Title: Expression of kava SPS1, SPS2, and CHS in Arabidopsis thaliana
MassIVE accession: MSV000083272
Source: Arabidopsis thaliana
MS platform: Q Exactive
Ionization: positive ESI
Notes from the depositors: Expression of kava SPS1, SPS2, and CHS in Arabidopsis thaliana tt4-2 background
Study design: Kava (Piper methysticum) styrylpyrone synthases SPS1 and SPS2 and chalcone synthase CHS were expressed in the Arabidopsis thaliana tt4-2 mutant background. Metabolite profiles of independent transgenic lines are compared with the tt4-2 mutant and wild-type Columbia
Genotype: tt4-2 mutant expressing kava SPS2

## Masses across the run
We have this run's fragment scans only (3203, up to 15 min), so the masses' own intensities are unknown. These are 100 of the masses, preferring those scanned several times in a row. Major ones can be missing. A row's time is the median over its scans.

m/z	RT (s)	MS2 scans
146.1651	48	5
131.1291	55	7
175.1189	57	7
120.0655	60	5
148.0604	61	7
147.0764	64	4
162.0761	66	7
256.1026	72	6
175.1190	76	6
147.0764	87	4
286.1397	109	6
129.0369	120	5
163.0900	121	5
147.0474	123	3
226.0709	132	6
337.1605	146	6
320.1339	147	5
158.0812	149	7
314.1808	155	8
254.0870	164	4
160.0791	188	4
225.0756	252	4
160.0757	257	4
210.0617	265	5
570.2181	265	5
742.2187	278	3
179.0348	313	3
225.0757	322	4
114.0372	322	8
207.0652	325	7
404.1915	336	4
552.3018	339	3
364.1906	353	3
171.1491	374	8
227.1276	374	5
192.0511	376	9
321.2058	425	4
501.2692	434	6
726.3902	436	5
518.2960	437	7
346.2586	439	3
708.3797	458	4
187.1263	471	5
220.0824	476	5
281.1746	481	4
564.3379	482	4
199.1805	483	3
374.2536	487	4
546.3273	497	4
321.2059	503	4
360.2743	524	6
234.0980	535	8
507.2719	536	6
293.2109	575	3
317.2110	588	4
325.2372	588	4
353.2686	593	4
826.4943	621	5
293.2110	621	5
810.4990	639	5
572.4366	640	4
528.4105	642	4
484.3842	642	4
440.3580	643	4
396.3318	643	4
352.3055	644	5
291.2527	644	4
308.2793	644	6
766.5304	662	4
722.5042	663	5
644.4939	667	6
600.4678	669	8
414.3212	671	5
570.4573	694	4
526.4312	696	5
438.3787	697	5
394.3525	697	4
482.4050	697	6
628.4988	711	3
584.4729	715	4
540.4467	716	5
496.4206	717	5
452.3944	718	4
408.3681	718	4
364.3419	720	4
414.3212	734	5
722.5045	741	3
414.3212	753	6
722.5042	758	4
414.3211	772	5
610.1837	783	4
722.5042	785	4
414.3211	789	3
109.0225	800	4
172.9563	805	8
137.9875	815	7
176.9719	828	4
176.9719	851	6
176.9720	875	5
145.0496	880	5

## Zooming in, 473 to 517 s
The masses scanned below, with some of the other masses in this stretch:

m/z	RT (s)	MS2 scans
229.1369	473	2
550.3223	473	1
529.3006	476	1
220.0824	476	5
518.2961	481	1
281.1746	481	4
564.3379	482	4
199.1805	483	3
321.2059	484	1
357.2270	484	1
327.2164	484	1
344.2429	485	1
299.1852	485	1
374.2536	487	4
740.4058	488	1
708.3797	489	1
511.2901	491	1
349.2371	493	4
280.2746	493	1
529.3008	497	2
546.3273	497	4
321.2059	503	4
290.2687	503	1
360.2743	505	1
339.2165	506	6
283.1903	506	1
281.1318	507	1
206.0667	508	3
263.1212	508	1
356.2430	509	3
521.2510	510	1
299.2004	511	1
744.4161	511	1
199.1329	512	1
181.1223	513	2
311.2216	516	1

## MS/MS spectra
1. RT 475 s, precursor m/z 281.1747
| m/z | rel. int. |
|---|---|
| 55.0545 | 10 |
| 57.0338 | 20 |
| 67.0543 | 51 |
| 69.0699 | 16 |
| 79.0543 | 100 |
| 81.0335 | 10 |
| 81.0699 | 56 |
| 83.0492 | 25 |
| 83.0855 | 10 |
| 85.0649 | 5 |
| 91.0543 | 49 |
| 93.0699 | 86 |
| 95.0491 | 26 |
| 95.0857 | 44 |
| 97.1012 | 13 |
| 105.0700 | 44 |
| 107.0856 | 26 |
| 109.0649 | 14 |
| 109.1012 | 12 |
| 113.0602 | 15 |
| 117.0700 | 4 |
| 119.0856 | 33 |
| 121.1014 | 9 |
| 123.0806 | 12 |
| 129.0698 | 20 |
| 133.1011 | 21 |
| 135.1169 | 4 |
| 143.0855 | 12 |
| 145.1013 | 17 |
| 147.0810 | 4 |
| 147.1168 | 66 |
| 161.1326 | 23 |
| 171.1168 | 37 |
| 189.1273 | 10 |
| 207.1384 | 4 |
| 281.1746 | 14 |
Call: Composition C16H25O4+; not identified further. Confidence 1.00.
Fragment ions:
  55.0545 C4H7+
  57.0338 C3H5O+
  67.0543 C5H7+
  69.0699 C5H9+
  79.0543 C6H7+
  81.0335 C5H5O+
  81.0699 C6H9+
  83.0492 C5H7O+
  83.0855 C6H11+
  85.0649 C5H9O+
  91.0543 C7H7+
  93.0699 C7H9+
  95.0491 C6H7O+
  95.0857 C7H11+
  97.1012 C7H13+
  105.0700 C8H9+
  107.0856 C8H11+
  109.0649 C7H9O+
  109.1012 C8H13+
  113.0602 C6H9O2+
  117.0700 C9H9+
  119.0856 C9H11+
  121.1014 C9H13+
  123.0806 C8H11O+
  129.0698 C10H9+
  133.1011 C10H13+
  135.1169 C10H15+
  143.0855 C11H11+
  145.1013 C11H13+
  147.0810 C10H11O+
  147.1168 C11H15+
  161.1326 C12H17+
  171.1168 C13H15+
  189.1273 C13H17O+ loss of C3H8O3
  207.1384 C13H19O2+ loss of C3H6O2
  281.1746 precursor

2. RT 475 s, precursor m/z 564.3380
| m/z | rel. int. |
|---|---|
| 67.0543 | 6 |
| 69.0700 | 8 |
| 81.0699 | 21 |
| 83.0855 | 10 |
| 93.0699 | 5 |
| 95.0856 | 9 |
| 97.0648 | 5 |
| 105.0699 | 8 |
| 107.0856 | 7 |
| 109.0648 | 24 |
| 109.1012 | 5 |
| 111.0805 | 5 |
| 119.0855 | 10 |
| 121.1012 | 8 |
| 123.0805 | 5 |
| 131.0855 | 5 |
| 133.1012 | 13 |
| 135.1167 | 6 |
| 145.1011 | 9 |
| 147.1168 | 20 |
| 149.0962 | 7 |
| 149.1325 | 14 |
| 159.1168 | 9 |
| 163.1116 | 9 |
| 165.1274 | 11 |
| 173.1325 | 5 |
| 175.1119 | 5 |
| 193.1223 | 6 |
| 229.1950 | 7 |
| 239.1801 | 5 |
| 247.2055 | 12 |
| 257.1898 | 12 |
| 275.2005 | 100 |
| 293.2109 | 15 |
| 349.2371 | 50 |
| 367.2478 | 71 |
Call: Likely formula C27H46O11 ([M+NH4]+, ion C27H50NO11+). Confidence 0.98.
Fragment ions:
  67.0543 C5H7+
  69.0700 C5H9+
  81.0699 C6H9+
  83.0855 C6H11+
  93.0699 C7H9+
  95.0856 C7H11+
  97.0648 C6H9O+
  105.0699 C8H9+
  107.0856 C8H11+
  109.0648 C7H9O+
  109.1012 C8H13+
  111.0805 C7H11O+
  119.0855 C9H11+
  121.1012 C9H13+
  123.0805 C8H11O+
  131.0855 C10H11+
  133.1012 C10H13+
  135.1167 C10H15+
  145.1011 C11H13+
  147.1168 C11H15+
  149.0962 C10H13O+
  149.1325 C11H17+
  159.1168 C12H15+
  163.1116 C11H15O+
  165.1274 C11H17O+
  173.1325 C13H17+
  175.1119 C12H15O+
  193.1223 C12H17O2+
  229.1950 C17H25+
  239.1801 C18H23+
  247.2055 C17H27O+
  257.1898 C18H25O+
  275.2005 C18H27O2+
  293.2109 C18H29O3+
  367.2478 C21H35O5+

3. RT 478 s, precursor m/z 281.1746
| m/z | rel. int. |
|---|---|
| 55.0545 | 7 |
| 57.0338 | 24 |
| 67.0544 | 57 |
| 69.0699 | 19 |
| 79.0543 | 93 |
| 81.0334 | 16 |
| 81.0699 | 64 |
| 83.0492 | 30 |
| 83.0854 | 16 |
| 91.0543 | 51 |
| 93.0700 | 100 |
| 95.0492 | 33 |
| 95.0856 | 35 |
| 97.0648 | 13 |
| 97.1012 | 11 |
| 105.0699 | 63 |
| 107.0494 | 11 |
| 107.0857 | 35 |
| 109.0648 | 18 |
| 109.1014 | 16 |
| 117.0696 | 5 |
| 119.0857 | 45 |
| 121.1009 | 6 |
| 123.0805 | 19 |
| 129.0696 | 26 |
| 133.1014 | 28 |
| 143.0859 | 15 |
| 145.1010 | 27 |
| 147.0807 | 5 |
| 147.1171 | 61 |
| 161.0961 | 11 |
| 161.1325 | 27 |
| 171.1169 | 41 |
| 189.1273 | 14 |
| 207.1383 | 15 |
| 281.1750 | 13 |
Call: Composition C16H25O4+; not identified further. Confidence 1.00.
Fragment ions:
  55.0545 C4H7+
  57.0338 C3H5O+
  67.0544 C5H7+
  69.0699 C5H9+
  79.0543 C6H7+
  81.0334 C5H5O+
  81.0699 C6H9+
  83.0492 C5H7O+
  83.0854 C6H11+
  91.0543 C7H7+
  93.0700 C7H9+
  95.0492 C6H7O+
  95.0856 C7H11+
  97.0648 C6H9O+
  97.1012 C7H13+
  105.0699 C8H9+
  107.0494 C7H7O+
  107.0857 C8H11+
  109.0648 C7H9O+
  109.1014 C8H13+
  117.0696 C9H9+
  119.0857 C9H11+
  121.1009 C9H13+
  123.0805 C8H11O+
  129.0696 C10H9+
  133.1014 C10H13+
  143.0859 C11H11+
  145.1010 C11H13+
  147.0807 C10H11O+
  147.1171 C11H15+
  161.0961 C11H13O+
  161.1325 C12H17+
  171.1169 C13H15+
  189.1273 C13H17O+ loss of C3H8O3
  207.1383 C13H19O2+ loss of C3H6O2
  281.1750 precursor

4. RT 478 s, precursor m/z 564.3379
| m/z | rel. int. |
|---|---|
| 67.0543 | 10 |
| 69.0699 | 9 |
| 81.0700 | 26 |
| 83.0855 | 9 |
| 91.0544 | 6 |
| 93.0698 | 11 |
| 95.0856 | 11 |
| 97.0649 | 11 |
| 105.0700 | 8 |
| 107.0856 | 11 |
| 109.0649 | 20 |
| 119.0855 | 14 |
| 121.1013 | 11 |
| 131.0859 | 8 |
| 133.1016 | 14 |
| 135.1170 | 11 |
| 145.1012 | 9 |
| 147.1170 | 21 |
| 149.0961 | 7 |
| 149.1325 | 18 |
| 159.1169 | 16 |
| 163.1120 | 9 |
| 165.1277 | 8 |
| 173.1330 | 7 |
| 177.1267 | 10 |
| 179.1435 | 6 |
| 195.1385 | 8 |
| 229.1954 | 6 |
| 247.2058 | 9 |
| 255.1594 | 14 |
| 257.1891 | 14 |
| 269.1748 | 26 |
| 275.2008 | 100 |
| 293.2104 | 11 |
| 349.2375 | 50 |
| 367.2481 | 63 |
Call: Likely formula C27H46O11 ([M+NH4]+, ion C27H50NO11+). Confidence 0.98.
Fragment ions:
  67.0543 C5H7+
  69.0699 C5H9+
  81.0700 C6H9+
  83.0855 C6H11+
  91.0544 C7H7+
  93.0698 C7H9+
  95.0856 C7H11+
  97.0649 C6H9O+
  105.0700 C8H9+
  107.0856 C8H11+
  109.0649 C7H9O+
  119.0855 C9H11+
  121.1013 C9H13+
  131.0859 C10H11+
  133.1016 C10H13+
  135.1170 C10H15+
  145.1012 C11H13+
  147.1170 C11H15+
  149.0961 C10H13O+
  149.1325 C11H17+
  159.1169 C12H15+
  163.1120 C11H15O+
  165.1277 C11H17O+
  173.1330 C13H17+
  177.1267 C12H17O+
  179.1435 C12H19O+
  195.1385 C12H19O2+
  229.1954 C17H25+
  247.2058 C17H27O+
  255.1594 C14H23O4+
  257.1891 C18H25O+
  269.1748 C15H25O4+
  275.2008 C18H27O2+
  293.2104 C18H29O3+
  367.2481 C21H35O5+

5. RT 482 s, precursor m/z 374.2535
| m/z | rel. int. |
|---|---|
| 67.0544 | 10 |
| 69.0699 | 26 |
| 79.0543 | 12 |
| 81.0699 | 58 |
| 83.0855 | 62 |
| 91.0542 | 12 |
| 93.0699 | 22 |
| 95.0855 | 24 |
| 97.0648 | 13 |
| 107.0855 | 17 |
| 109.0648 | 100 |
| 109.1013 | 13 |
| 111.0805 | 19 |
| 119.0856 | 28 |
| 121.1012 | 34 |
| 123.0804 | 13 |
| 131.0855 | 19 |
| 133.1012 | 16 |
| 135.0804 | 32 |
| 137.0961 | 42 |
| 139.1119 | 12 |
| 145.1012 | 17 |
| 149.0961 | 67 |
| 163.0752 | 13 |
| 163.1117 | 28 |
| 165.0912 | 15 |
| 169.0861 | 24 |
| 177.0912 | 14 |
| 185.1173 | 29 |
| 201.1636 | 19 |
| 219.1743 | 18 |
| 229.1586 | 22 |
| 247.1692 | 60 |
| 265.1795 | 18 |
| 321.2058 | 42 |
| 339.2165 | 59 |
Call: Tentatively the lipid MG 16:3;O2 (C19H32O6, [M+NH4]+). Confidence 0.71.
Fragment ions:
  67.0544 C5H7+
  69.0699 C5H9+
  79.0543 C6H7+
  81.0699 C6H9+
  83.0855 C6H11+
  91.0542 C7H7+
  93.0699 C7H9+
  95.0855 C7H11+
  97.0648 C6H9O+
  107.0855 C8H11+
  109.0648 C7H9O+
  109.1013 C8H13+
  111.0805 C7H11O+
  119.0856 C9H11+
  121.1012 C9H13+
  123.0804 C8H11O+
  131.0855 C10H11+
  133.1012 C10H13+
  135.0804 C9H11O+
  137.0961 C9H13O+
  139.1119 C9H15O+
  145.1012 C11H13+
  149.0961 C10H13O+
  163.0752 C10H11O2+
  163.1117 C11H15O+
  165.0912 C10H13O2+
  169.0861 C9H13O3+
  177.0912 C11H13O2+
  185.1173 C10H17O3+
  201.1636 C15H21+
  229.1586 C16H21O+
  247.1692 C16H23O2+
  265.1795 C16H25O3+
  321.2058 C19H29O4+ loss of 2 H2O + NH3
  339.2165 C19H31O5+ loss of H2O + NH3

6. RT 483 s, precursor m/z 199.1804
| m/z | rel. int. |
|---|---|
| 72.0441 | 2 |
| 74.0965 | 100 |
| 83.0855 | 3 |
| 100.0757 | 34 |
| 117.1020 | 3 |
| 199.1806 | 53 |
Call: Likely formula C11H22N2O ([M+H]+, ion C11H23N2O+). Confidence 0.96. Class: Organic carbonic acids and derivatives.
Fragment ions:
  74.0965 C4H12N+
  100.0757 C5H10NO+ loss of C6H13N
  199.1806 precursor
Structure candidates for C11H22N2O [M+H]+, most likely first:
  3-cyclohexyl-1,1-diethylurea, CCN(CC)C(=O)NC1CCCCC1: 0.20
  something else: 0.80

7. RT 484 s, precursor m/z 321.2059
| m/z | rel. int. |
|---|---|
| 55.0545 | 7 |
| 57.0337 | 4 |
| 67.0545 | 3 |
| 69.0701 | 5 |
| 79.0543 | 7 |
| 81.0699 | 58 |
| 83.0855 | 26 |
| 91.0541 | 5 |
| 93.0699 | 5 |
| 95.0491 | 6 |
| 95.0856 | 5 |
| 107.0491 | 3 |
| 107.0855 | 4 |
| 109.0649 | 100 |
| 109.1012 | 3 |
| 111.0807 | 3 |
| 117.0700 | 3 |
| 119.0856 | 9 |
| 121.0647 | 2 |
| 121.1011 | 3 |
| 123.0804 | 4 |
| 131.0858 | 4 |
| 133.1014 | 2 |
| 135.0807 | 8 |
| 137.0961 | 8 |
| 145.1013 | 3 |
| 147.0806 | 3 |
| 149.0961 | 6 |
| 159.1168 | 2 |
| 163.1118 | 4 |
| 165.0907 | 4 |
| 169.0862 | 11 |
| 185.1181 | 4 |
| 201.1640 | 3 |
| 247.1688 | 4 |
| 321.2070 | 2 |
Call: Elutes with scan 5, and the two masses fit one molecule, C19H32O6, as [M+NH4]+ there and [M+H-2H2O]+ here. That would make the ion C19H29O4+.
Fragment ions:
  55.0545 C4H7+
  69.0701 C5H9+
  79.0543 C6H7+
  81.0699 C6H9+
  83.0855 C6H11+
  91.0541 C7H7+
  93.0699 C7H9+
  95.0491 C6H7O+
  95.0856 C7H11+
  107.0855 C8H11+
  109.0649 C7H9O+
  119.0856 C9H11+
  135.0807 C9H11O+
  137.0961 C9H13O+
  149.0961 C10H13O+
  165.0907 C10H13O2+
  169.0862 C9H13O3+
  185.1181 C10H17O3+
  321.2070 precursor

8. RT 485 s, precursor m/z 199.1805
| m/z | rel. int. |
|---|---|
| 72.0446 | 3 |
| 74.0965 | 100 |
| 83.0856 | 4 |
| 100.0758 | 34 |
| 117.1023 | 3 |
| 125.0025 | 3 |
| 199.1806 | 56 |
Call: Likely formula C11H22N2O ([M+H]+, ion C11H23N2O+). Confidence 0.96.
Fragment ions:
  74.0965 C4H12N+
  100.0758 C5H10NO+ loss of C6H13N
  199.1806 precursor
Structure candidates for C11H22N2O [M+H]+, most likely first:
  3-cyclohexyl-1,1-diethylurea, CCN(CC)C(=O)NC1CCCCC1: 0.20
  something else: 0.80

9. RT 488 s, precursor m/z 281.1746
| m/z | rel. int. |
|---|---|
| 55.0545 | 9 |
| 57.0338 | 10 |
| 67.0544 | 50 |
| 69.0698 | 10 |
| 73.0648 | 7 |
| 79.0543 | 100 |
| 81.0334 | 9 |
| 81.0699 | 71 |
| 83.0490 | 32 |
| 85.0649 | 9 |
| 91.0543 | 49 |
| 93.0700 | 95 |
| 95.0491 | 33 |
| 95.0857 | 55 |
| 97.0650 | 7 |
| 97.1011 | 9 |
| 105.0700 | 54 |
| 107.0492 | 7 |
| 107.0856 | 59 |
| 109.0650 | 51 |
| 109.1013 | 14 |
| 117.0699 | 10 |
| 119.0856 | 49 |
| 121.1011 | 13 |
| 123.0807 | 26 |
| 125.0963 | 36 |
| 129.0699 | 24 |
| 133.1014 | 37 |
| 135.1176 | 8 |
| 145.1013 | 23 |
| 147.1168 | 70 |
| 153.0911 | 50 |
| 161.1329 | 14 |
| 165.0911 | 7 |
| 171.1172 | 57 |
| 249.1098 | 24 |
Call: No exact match. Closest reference: Sterebin A, CC(=O)C=CC1C(C)(O)C(O)C(O)C2C(C)(C)CCCC21C ([M+H]+ 311.2217), shifted by -30.0470 (-C2H6). Likely C16H24O4, observed as [M+H]+. The formula is firmer than the structure.
Fragment ions:
  55.0545 C4H7+
  57.0338 C3H5O+
  67.0544 C5H7+
  69.0698 C5H9+
  79.0543 C6H7+
  81.0334 C5H5O+
  81.0699 C6H9+
  83.0490 C5H7O+
  85.0649 C5H9O+
  91.0543 C7H7+
  93.0700 C7H9+
  95.0491 C6H7O+
  95.0857 C7H11+
  97.0650 C6H9O+
  97.1011 C7H13+
  105.0700 C8H9+
  107.0492 C7H7O+
  107.0856 C8H11+
  109.0650 C7H9O+
  109.1013 C8H13+
  117.0699 C9H9+
  119.0856 C9H11+
  121.1011 C9H13+
  123.0807 C8H11O+
  125.0963 C8H13O+
  129.0699 C10H9+
  133.1014 C10H13+
  135.1176 C10H15+
  145.1013 C11H13+
  147.1168 C11H15+
  171.1172 C13H15+

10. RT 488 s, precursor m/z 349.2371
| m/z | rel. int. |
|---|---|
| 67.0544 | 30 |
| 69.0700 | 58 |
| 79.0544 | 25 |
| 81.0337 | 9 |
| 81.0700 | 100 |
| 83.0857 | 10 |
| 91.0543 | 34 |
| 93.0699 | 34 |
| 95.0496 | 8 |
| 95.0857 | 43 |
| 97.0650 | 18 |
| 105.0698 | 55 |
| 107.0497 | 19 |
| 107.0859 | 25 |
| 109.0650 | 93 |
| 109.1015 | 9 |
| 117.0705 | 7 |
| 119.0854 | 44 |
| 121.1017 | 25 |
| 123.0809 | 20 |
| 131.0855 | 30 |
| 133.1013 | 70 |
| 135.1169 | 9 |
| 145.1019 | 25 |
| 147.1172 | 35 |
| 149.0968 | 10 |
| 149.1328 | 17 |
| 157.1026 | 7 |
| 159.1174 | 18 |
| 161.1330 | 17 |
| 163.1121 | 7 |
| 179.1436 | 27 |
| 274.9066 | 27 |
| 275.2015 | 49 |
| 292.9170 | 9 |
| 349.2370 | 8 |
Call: Composition C21H33O4+; not identified further. Confidence 1.00.
Fragment ions:
  67.0544 C5H7+
  69.0700 C5H9+
  79.0544 C6H7+
  81.0337 C5H5O+
  81.0700 C6H9+
  83.0857 C6H11+
  91.0543 C7H7+
  93.0699 C7H9+
  95.0496 C6H7O+
  95.0857 C7H11+
  97.0650 C6H9O+
  105.0698 C8H9+
  107.0497 C7H7O+
  107.0859 C8H11+
  109.0650 C7H9O+
  109.1015 C8H13+
  117.0705 C9H9+
  119.0854 C9H11+
  121.1017 C9H13+
  123.0809 C8H11O+
  131.0855 C10H11+
  133.1013 C10H13+
  135.1169 C10H15+
  145.1019 C11H13+
  147.1172 C11H15+
  149.0968 C10H13O+
  149.1328 C11H17+
  159.1174 C12H15+
  161.1330 C12H17+
  163.1121 C11H15O+
  179.1436 C12H19O+
  275.2015 C18H27O2+ loss of C3H6O2
  349.2370 precursor

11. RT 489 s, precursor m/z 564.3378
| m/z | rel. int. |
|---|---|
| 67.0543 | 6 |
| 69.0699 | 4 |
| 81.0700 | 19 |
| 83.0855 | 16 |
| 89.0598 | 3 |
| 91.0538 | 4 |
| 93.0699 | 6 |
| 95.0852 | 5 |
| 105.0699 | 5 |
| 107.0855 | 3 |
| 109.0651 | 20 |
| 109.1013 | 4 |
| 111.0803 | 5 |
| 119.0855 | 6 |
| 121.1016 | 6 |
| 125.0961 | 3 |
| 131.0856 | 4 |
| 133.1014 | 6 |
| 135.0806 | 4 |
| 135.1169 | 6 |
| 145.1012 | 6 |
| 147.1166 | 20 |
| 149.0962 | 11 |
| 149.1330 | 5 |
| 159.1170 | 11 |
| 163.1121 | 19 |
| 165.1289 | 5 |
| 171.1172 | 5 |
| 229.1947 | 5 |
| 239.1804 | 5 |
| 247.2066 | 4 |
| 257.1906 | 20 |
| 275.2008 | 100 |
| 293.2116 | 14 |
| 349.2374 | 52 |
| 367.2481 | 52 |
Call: Likely formula C27H46O11 ([M+NH4]+, ion C27H50NO11+). Confidence 0.98.
Fragment ions:
  67.0543 C5H7+
  69.0699 C5H9+
  81.0700 C6H9+
  83.0855 C6H11+
  93.0699 C7H9+
  95.0852 C7H11+
  105.0699 C8H9+
  109.0651 C7H9O+
  109.1013 C8H13+
  111.0803 C7H11O+
  119.0855 C9H11+
  121.1016 C9H13+
  131.0856 C10H11+
  133.1014 C10H13+
  135.1169 C10H15+
  145.1012 C11H13+
  147.1166 C11H15+
  149.0962 C10H13O+
  149.1330 C11H17+
  159.1170 C12H15+
  163.1121 C11H15O+
  171.1172 C13H15+
  229.1947 C17H25+
  239.1804 C18H23+
  257.1906 C18H25O+
  275.2008 C18H27O2+
  293.2116 C18H29O3+
  367.2481 C21H35O5+

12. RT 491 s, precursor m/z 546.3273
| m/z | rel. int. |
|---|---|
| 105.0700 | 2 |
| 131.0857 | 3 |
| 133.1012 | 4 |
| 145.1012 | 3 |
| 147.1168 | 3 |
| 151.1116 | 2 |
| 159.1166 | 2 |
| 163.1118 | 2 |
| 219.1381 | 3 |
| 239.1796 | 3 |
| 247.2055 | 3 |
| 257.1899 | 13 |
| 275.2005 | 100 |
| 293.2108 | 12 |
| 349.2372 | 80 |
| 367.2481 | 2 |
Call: Likely formula C27H44O10 ([M+NH4]+, ion C27H48NO10+). Confidence 0.99.
Fragment ions:
  257.1899 C18H25O+
  275.2005 C18H27O2+
  293.2108 C18H29O3+
  349.2372 C21H33O4+

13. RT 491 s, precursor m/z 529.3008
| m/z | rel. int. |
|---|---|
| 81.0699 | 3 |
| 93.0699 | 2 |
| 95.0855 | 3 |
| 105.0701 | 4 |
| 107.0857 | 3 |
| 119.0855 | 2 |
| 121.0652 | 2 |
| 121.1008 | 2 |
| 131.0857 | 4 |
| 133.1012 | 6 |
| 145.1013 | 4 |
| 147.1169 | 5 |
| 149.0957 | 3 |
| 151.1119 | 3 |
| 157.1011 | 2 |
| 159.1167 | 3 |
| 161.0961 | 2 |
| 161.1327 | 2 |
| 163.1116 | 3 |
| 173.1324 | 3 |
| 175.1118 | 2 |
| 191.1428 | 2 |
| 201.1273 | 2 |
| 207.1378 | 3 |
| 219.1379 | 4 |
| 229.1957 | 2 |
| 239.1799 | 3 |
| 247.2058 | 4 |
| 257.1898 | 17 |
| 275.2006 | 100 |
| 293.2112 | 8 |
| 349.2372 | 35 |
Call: Elutes with scan 12, and the two masses fit one molecule, C27H44O10, as [M+NH4]+ there and [M+H]+ here. The ion is then C27H45O10+.
Fragment ions:
  131.0857 C10H11+
  133.1012 C10H13+
  147.1169 C11H15+
  257.1898 C18H25O+
  275.2006 C18H27O2+
  293.2112 C18H29O3+
  349.2372 C21H33O4+

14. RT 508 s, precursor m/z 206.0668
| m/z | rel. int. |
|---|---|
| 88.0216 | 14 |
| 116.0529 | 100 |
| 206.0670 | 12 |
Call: Likely formula C8H15NOS2 ([M+H]+, ion C8H16NOS2+). Confidence 0.99.
Fragment ions:
  88.0216 C3H6NS+
  116.0529 C5H10NS+ loss of C3H6OS
  206.0670 precursor
Structure candidates for C8H15NOS2 [M+H]+, most likely first:
  oxiran-2-ylmethyl N,N-diethylcarbamodithioate, CCN(CC)C(=S)SCC1CO1: 0.17
  2-oxopropyl N,N-diethylcarbamodithioate, CCN(CC)C(=S)SCC(C)=O: 0.09
  something else: 0.74

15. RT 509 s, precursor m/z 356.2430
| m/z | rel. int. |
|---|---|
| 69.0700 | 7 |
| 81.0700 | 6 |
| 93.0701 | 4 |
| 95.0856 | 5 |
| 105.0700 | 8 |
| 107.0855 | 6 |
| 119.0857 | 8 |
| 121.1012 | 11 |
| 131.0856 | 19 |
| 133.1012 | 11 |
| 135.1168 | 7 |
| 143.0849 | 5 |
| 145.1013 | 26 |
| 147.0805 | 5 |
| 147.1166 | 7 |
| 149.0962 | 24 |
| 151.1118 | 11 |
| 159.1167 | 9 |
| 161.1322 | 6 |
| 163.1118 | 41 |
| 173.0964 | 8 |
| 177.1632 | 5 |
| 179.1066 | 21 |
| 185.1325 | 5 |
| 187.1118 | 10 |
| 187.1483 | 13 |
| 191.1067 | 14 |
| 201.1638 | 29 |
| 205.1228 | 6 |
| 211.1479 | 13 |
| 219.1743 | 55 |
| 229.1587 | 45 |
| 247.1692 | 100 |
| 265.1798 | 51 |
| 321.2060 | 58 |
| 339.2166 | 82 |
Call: Likely formula C19H30O5 ([M+NH4]+, ion C19H34NO5+). Confidence 0.98.
Fragment ions:
  69.0700 C5H9+
  81.0700 C6H9+
  93.0701 C7H9+
  95.0856 C7H11+
  105.0700 C8H9+
  107.0855 C8H11+
  119.0857 C9H11+
  121.1012 C9H13+
  131.0856 C10H11+
  133.1012 C10H13+
  135.1168 C10H15+
  143.0849 C11H11+
  145.1013 C11H13+
  147.0805 C10H11O+
  147.1166 C11H15+
  149.0962 C10H13O+
  151.1118 C10H15O+
  159.1167 C12H15+
  161.1322 C12H17+
  163.1118 C11H15O+
  173.0964 C12H13O+
  177.1632 C13H21+
  179.1066 C11H15O2+
  185.1325 C14H17+
  187.1118 C13H15O+
  187.1483 C14H19+
  191.1067 C12H15O2+
  211.1479 C16H19+
  219.1743 C15H23O+
  229.1587 C16H21O+
  247.1692 C16H23O2+
  265.1798 C16H25O3+ loss of C3H9NO2
  321.2060 C19H29O4+ loss of H2O + NH3
  339.2166 C19H31O5+ loss of NH3
Structure candidates for C19H30O5 [M+NH4]+, most likely first:
  CCC=CCC1C(=O)C=CC1CCCCCC(=O)OCC(O)CO (in silico): 0.13
  something else: 0.87

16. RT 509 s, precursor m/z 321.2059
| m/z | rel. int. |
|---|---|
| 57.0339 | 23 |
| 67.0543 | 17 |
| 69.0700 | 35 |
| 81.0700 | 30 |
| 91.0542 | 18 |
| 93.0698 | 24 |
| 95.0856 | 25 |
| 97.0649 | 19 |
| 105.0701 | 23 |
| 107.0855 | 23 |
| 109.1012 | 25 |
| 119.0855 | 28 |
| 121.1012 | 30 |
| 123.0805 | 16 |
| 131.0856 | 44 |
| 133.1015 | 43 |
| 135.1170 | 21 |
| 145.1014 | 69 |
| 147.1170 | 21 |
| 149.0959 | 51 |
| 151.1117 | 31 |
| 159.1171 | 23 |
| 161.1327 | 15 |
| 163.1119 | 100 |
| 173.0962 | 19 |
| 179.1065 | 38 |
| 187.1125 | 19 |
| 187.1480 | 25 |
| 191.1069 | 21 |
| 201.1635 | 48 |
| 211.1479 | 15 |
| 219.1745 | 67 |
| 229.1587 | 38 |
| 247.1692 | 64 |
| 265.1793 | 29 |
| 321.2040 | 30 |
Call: Composition C19H29O4+; not identified further. Confidence 0.99.
Fragment ions:
  57.0339 C3H5O+
  67.0543 C5H7+
  69.0700 C5H9+
  81.0700 C6H9+
  91.0542 C7H7+
  93.0698 C7H9+
  95.0856 C7H11+
  97.0649 C6H9O+
  105.0701 C8H9+
  107.0855 C8H11+
  109.1012 C8H13+
  119.0855 C9H11+
  121.1012 C9H13+
  123.0805 C8H11O+
  131.0856 C10H11+
  133.1015 C10H13+
  135.1170 C10H15+
  145.1014 C11H13+
  147.1170 C11H15+
  149.0959 C10H13O+
  151.1117 C10H15O+
  159.1171 C12H15+
  161.1327 C12H17+
  163.1119 C11H15O+
  173.0962 C12H13O+
  179.1065 C11H15O2+
  187.1125 C13H15O+
  187.1480 C14H19+
  191.1069 C12H15O2+
  201.1635 C15H21+
  211.1479 C16H19+
  219.1745 C15H23O+
  229.1587 C16H21O+ loss of C3H8O3
  247.1692 C16H23O2+ loss of C3H6O2
  265.1793 C16H25O3+ loss of C3H4O
  321.2040 precursor

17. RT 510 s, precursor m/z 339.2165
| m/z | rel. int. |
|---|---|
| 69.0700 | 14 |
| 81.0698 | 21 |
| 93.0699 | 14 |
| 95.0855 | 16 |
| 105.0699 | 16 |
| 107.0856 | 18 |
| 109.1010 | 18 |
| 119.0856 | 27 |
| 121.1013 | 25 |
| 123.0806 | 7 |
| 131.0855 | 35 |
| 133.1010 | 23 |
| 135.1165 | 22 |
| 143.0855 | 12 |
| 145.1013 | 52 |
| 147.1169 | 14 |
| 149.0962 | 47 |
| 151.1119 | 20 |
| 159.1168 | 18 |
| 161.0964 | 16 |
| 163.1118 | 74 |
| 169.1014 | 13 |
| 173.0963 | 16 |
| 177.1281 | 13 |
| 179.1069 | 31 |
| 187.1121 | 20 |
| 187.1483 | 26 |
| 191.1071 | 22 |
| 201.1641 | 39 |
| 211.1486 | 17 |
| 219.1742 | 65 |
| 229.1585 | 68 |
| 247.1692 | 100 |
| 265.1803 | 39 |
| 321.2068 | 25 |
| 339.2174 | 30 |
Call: Composition C19H31O5+; not identified further. Confidence 1.00.
Fragment ions:
  69.0700 C5H9+
  81.0698 C6H9+
  93.0699 C7H9+
  95.0855 C7H11+
  105.0699 C8H9+
  107.0856 C8H11+
  109.1010 C8H13+
  119.0856 C9H11+
  121.1013 C9H13+
  123.0806 C8H11O+
  131.0855 C10H11+
  133.1010 C10H13+
  135.1165 C10H15+
  143.0855 C11H11+
  145.1013 C11H13+
  147.1169 C11H15+
  149.0962 C10H13O+
  151.1119 C10H15O+
  159.1168 C12H15+
  161.0964 C11H13O+
  163.1118 C11H15O+
  169.1014 C13H13+
  173.0963 C12H13O+
  177.1281 C12H17O+
  179.1069 C11H15O2+
  187.1483 C14H19+
  191.1071 C12H15O2+
  201.1641 C15H21+
  211.1486 C16H19+
  219.1742 C15H23O+
  229.1585 C16H21O+
  247.1692 C16H23O2+ loss of C3H8O3
  265.1803 C16H25O3+ loss of C3H6O2
  321.2068 C19H29O4+ loss of H2O
  339.2174 precursor

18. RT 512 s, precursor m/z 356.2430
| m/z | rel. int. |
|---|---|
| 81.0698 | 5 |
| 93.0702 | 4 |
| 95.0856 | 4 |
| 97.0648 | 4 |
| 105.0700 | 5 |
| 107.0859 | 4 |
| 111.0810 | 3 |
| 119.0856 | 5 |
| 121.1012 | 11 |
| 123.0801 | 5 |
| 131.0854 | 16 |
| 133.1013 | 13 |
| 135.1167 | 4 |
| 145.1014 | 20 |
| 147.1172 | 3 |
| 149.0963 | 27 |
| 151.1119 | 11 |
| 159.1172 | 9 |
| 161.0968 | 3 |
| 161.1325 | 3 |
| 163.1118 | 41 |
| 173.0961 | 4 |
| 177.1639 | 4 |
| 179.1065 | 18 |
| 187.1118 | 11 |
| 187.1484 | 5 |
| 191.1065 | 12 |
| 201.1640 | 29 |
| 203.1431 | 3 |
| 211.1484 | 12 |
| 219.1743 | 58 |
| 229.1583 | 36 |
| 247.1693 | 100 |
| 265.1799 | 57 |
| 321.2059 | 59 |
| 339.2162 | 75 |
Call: Likely formula C19H30O5 ([M+NH4]+, ion C19H34NO5+). Confidence 0.98.
Fragment ions:
  81.0698 C6H9+
  93.0702 C7H9+
  105.0700 C8H9+
  107.0859 C8H11+
  119.0856 C9H11+
  121.1012 C9H13+
  123.0801 C8H11O+
  131.0854 C10H11+
  133.1013 C10H13+
  135.1167 C10H15+
  145.1014 C11H13+
  149.0963 C10H13O+
  151.1119 C10H15O+
  159.1172 C12H15+
  163.1118 C11H15O+
  173.0961 C12H13O+
  179.1065 C11H15O2+
  187.1118 C13H15O+
  187.1484 C14H19+
  191.1065 C12H15O2+
  211.1484 C16H19+
  219.1743 C15H23O+
  229.1583 C16H21O+
  247.1693 C16H23O2+
  265.1799 C16H25O3+ loss of C3H9NO2
  321.2059 C19H29O4+ loss of H2O + NH3
  339.2162 C19H31O5+ loss of NH3
Structure candidates for C19H30O5 [M+NH4]+, most likely first:
  CCC=CCC1C(=O)C=CC1CCCCCC(=O)OCC(O)CO (in silico): 0.13
  something else: 0.87

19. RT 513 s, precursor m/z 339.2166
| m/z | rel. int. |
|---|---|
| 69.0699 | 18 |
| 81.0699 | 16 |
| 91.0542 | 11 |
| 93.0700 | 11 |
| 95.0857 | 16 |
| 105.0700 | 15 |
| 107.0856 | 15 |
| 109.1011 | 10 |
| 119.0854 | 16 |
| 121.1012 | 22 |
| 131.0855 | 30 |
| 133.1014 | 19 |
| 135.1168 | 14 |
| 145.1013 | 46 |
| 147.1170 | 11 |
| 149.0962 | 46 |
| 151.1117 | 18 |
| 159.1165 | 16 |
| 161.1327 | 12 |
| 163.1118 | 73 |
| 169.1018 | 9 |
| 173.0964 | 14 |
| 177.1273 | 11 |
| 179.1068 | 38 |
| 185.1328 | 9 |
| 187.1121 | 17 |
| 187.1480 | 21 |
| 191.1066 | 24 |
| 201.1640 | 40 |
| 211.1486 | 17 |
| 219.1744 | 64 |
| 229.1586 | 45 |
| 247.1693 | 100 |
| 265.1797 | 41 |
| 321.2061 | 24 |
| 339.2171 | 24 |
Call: Composition C19H31O5+; not identified further. Confidence 1.00.
Fragment ions:
  69.0699 C5H9+
  81.0699 C6H9+
  91.0542 C7H7+
  93.0700 C7H9+
  95.0857 C7H11+
  105.0700 C8H9+
  107.0856 C8H11+
  109.1011 C8H13+
  119.0854 C9H11+
  121.1012 C9H13+
  131.0855 C10H11+
  133.1014 C10H13+
  135.1168 C10H15+
  145.1013 C11H13+
  147.1170 C11H15+
  149.0962 C10H13O+
  151.1117 C10H15O+
  159.1165 C12H15+
  161.1327 C12H17+
  163.1118 C11H15O+
  169.1018 C13H13+
  173.0964 C12H13O+
  177.1273 C12H17O+
  179.1068 C11H15O2+
  185.1328 C14H17+
  187.1480 C14H19+
  191.1066 C12H15O2+
  201.1640 C15H21+
  211.1486 C16H19+
  219.1744 C15H23O+
  229.1586 C16H21O+
  247.1693 C16H23O2+ loss of C3H8O3
  265.1797 C16H25O3+ loss of C3H6O2
  321.2061 C19H29O4+ loss of H2O
  339.2171 precursor

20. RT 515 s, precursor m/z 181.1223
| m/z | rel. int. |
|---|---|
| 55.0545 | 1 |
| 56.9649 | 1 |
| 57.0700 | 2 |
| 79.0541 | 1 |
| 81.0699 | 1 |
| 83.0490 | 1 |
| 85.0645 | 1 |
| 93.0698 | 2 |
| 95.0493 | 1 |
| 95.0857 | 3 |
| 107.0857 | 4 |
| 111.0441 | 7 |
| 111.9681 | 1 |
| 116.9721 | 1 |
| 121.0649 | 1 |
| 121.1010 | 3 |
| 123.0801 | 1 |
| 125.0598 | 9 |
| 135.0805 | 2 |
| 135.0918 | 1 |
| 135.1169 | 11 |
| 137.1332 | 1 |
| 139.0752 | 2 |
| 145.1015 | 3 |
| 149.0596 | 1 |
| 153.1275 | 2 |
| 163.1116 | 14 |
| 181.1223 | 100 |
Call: Composition C11H17O2+; not identified further. Confidence 1.00.
Fragment ions:
  57.0700 C4H9+
  81.0699 C6H9+
  83.0490 C5H7O+ loss of C6H10O
  93.0698 C7H9+ loss of C4H8O2
  95.0493 C6H7O+ loss of C5H10O
  95.0857 C7H11+ loss of C4H6O2
  107.0857 C8H11+ loss of C3H6O2
  111.0441 C6H7O2+ loss of C5H10
  121.0649 C8H9O+ loss of C3H8O
  121.1010 C9H13+ loss of C2H4O2
  123.0801 C8H11O+ loss of C3H6O
  125.0598 C7H9O2+ loss of C4H8
  135.0805 C9H11O+ loss of C2H6O
  135.1169 C10H15+ loss of CH2O2
  139.0752 C8H11O2+ loss of C3H6
  145.1015 C11H13+ loss of 2 H2O
  153.1275 C10H17O+ loss of CO
  163.1116 C11H15O+ loss of H2O
  181.1223 precursor

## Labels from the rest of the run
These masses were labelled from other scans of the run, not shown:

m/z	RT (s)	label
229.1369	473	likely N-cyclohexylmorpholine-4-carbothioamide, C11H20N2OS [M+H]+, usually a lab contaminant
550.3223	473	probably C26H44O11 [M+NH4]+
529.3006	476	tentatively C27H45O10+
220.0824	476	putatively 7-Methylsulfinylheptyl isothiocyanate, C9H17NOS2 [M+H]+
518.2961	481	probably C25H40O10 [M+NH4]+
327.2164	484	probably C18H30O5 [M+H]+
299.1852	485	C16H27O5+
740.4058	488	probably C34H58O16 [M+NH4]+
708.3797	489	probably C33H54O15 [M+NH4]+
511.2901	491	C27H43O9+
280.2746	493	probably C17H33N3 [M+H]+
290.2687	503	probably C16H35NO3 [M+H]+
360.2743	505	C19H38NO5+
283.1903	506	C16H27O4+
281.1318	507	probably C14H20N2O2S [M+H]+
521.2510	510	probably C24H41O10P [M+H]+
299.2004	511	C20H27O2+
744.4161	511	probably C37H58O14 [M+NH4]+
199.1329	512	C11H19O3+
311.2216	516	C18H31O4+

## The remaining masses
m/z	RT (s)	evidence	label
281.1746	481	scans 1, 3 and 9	probably C16H24O4 [M+H]+
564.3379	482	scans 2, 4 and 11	probably C27H46O11 [M+NH4]+
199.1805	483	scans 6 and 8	probably C11H22N2O [M+H]+
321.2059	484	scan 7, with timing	probably [M+H-2H2O]+ of the molecule that gives 374.2536 (tentatively MG 16:3;O2)
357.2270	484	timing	probably [M+H]+ of the molecule that gives 374.2536 (tentatively MG 16:3;O2)
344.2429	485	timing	probably [M+NH4]+ of the molecule that gives 327.2164 (C18H30O5)
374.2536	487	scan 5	tentatively MG 16:3;O2, C19H32O6 [M+NH4]+
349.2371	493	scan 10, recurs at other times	C21H33O4+ (perhaps background, or a peak's tail)
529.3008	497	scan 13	probably C27H44O10 [M+H]+
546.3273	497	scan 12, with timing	probably [M+NH4]+ of the molecule that gives 529.3008 (C27H44O10)
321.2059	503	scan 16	C19H29O4+
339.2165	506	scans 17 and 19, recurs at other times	C19H31O5+ (perhaps background, or a peak's tail)
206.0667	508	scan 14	probably C8H15NOS2 [M+H]+
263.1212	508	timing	probably [M+H-H2O]+ of the molecule that gives 281.1318 (C14H20N2O2S)
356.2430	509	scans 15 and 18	probably C19H30O5 [M+NH4]+
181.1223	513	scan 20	C11H17O2+

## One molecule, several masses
- At 484 s, 2 masses probably come from one molecule, C18H30O5: 327.2164 [M+H]+ and 344.2429 [M+NH4]+.
- At 487 s, 3 masses probably come from one molecule, tentatively MG 16:3;O2 (C19H32O6): 374.2536 [M+NH4]+, 357.2270 [M+H]+ and 321.2059 [M+H-2H2O]+.
- At 497 s, 2 masses probably come from one molecule, C27H44O10: 529.3008 [M+H]+ and 546.3273 [M+NH4]+.
- At 507 s, 2 masses probably come from one molecule, C14H20N2O2S: 281.1318 [M+H]+ and 263.1212 [M+H-H2O]+.